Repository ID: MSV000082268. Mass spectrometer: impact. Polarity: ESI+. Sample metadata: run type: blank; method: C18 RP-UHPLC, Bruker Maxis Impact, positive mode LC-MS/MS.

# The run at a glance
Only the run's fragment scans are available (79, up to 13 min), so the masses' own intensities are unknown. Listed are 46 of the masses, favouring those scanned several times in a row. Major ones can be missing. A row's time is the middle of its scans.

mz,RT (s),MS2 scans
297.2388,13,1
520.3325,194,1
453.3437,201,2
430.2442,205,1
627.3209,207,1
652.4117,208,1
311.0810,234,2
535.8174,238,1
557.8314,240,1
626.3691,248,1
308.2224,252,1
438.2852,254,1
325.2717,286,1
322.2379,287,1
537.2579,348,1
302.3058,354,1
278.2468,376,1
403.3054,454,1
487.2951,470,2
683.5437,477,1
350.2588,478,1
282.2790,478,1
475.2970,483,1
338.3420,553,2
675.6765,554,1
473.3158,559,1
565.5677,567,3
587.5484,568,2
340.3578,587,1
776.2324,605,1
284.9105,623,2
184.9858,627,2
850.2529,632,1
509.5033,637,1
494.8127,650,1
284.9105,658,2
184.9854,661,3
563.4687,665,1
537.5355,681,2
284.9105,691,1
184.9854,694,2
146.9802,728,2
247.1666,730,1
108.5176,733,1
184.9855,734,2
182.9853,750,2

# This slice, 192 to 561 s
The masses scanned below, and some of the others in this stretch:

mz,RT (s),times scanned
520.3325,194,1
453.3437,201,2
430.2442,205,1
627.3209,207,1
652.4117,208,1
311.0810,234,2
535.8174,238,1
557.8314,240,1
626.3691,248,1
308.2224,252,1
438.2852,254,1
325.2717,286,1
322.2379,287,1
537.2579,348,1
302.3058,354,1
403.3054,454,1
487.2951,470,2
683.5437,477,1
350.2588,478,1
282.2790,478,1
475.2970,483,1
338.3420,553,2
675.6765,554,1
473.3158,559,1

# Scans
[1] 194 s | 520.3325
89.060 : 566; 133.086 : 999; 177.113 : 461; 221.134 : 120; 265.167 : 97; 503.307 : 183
Level 3: C22H46O12 | [M+NH4]+ | undecaethylene glycol or isomer | C(O)COCCOCCOCCOCCOCCOCCOCCOCCOCCOCCO. (Organic oxygen compounds > Organooxygen compounds).
Fragment ions:
89.060 = C4H9O2+
133.086 = C6H13O3+
177.113 = C8H17O4+
503.307 = C22H47O12+ loss of NH3

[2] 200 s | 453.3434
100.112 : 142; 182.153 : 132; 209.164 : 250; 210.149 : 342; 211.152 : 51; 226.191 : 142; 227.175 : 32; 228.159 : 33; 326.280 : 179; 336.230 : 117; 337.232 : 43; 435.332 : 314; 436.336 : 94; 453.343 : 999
Composition C24H45N4O4+; not identified further.
Fragment ions:
100.112 = C6H14N+
182.153 = C11H20NO+
209.164 = C12H21N2O+
210.149 = C12H20NO2+
226.191 = C12H24N3O+
227.175 = C12H23N2O2+
228.159 = C12H22NO3+
326.280 = C18H36N3O2+ loss of C6H9NO2
435.332 = C24H43N4O3+ loss of H2O
453.343 = C24H45N4O4+ precursor

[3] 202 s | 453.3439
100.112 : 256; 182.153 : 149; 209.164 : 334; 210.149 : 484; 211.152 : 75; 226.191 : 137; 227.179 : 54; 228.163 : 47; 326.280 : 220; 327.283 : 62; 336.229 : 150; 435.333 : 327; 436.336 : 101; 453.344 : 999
Composition C24H45N4O4+; not identified further. Class: Lactams.
Fragment ions:
100.112 = C6H14N+
182.153 = C11H20NO+
209.164 = C12H21N2O+
210.149 = C12H20NO2+
226.191 = C12H24N3O+
227.179 = C17H23+
326.280 = C18H36N3O2+ loss of C6H9NO2
336.229 = C18H30N3O3+ loss of C6H15NO
435.333 = C24H43N4O3+ loss of H2O
453.344 = C24H45N4O4+ precursor

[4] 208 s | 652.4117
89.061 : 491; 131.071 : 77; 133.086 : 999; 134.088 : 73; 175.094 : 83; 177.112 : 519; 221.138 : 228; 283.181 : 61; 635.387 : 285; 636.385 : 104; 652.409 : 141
Level 3: C28H58O15 | [M+NH4]+ | HO-PEG14-OH or isomer | OCCOCCOCCOCCOCCOCCOCCOCCOCCOCCOCCOCCOCCOCCO.
Fragment ions:
89.061 = C4H9O2+
131.071 = C6H11O3+
133.086 = C6H13O3+
177.112 = C8H17O4+
221.138 = C10H21O5+
635.387 = C28H59O15+ loss of NH3
652.409 = C28H62NO15+ precursor

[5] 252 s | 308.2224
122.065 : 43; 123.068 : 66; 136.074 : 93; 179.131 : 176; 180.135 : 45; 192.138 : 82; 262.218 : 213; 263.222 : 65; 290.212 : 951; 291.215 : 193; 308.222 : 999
C18H30NO3+; most likely C18H29NO3 as [M+H]+. No structure assigned. Class: Pyridines and derivatives.
Fragment ions:
179.131 = C11H17NO+•
192.138 = C12H18NO+ loss of C6H12O2
262.218 = C17H28NO+ loss of CH2O2
290.212 = C18H28NO2+ loss of H2O
308.222 = C18H30NO3+ precursor

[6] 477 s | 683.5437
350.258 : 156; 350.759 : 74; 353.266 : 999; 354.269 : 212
Composition C38H76NaO8+; not identified further.

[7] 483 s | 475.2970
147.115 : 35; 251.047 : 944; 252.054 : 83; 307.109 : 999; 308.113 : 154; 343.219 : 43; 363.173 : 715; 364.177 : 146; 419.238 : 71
C28H44O4P+; most likely C28H43O4P as [M+H]+. No structure assigned.
Fragment ions:
307.109 = C16H20O4P+ loss of C12H24
363.173 = C20H28O4P+ loss of C8H16

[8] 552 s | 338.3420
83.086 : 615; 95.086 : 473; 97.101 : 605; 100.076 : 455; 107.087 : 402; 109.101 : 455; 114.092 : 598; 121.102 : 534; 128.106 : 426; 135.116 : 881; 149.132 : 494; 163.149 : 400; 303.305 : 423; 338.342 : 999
Composition C22H44NO+; not identified further. Class: Fatty Acyls.
Fragment ions:
83.086 = C6H11+
95.086 = C7H11+
97.101 = C7H13+
100.076 = C5H10NO+
109.101 = C8H13+
114.092 = C6H12NO+
121.102 = C9H13+
128.106 = C7H14NO+
135.116 = C10H15+
149.132 = C11H17+
163.149 = C12H19+
303.305 = C22H39+ loss of H2O + NH3
338.342 = C22H44NO+ precursor

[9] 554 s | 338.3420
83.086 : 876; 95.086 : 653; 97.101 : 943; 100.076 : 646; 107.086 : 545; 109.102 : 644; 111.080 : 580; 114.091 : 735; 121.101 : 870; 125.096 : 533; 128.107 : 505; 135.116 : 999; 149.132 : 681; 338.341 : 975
Composition C22H44NO+; not identified further. Class: Fatty Acyls.
Fragment ions:
83.086 = C6H11+
95.086 = C7H11+
97.101 = C7H13+
100.076 = C5H10NO+
107.086 = C8H11+
109.102 = C8H13+
111.080 = C7H11O+
114.091 = C6H12NO+
121.101 = C9H13+
125.096 = C8H13O+
128.107 = C7H14NO+
135.116 = C10H15+
149.132 = C11H17+
338.341 = C22H44NO+ precursor

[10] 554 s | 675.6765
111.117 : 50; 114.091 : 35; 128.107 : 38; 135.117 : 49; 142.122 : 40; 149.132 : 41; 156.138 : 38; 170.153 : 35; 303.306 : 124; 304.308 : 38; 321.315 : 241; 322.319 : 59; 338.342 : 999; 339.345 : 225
Composition C44H87N2O2+; not identified further. Class: Fatty Acyls.
Fragment ions:
111.117 = C8H15+
135.117 = C10H15+
142.122 = C8H16NO+
149.132 = C11H17+
303.306 = C22H39+
321.315 = C22H41O+
338.342 = C22H44NO+

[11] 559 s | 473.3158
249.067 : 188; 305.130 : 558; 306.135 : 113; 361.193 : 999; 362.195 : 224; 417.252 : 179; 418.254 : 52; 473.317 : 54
C29H46O3P+; most likely C29H45O3P as [M+H]+. No structure assigned.
Candidates for C29H45O3P [M+H]+, with the chance of each:
0.25 CC(C)(C)c1ccc(OP(C)(=O)Oc2ccc(C(C)(C)C)cc2C(C)(C)C)c(C(C)(C)C)c1
0.14 bis(2,4-ditert-butylphenyl) methyl phosphite, COP(Oc1ccc(C(C)(C)C)cc1C(C)(C)C)Oc1ccc(C(C)(C)C)cc1C(C)(C)C
0.11 Cc1cc(C(C)(C)C)c(OP(O)Oc2ccc(C(C)(C)C)cc2C(C)(C)C)c(C(C)(C)C)c1
0.50 something else
Fragment ions:
249.067 = C13H14O3P+
305.130 = C17H22O3P+ loss of C12H24
361.193 = C21H30O3P+ loss of C8H16
417.252 = C25H38O3P+ loss of C4H8
473.317 = C29H46O3P+ precursor

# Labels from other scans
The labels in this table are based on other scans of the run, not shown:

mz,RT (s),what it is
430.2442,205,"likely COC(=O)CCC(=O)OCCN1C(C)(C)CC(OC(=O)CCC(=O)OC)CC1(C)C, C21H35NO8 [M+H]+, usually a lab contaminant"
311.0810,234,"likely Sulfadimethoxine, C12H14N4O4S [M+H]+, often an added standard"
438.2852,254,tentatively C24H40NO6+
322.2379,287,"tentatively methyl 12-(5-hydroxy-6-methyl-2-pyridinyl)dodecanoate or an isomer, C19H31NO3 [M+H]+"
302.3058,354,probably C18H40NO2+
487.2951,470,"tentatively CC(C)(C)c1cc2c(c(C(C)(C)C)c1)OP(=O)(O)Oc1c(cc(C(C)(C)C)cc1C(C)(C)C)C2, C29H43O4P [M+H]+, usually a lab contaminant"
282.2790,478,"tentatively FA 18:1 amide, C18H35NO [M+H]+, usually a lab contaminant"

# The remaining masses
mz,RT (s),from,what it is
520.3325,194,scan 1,"tentatively undecaethylene glycol or an isomer, C22H46O12 [M+NH4]+, usually a lab contaminant"
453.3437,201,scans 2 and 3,C24H45N4O4+
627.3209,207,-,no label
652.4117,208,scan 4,"tentatively HO-PEG14-OH or an isomer, C28H58O15 [M+NH4]+, usually a lab contaminant"
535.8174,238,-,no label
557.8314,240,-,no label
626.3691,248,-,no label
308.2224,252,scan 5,probably C18H29NO3 [M+H]+
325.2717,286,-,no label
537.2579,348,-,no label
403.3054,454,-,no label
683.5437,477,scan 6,C38H76NaO8+
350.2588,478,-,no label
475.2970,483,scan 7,probably C28H43O4P [M+H]+
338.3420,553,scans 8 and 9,C22H44NO+
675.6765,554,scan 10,C44H87N2O2+
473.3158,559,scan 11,probably C29H45O3P [M+H]+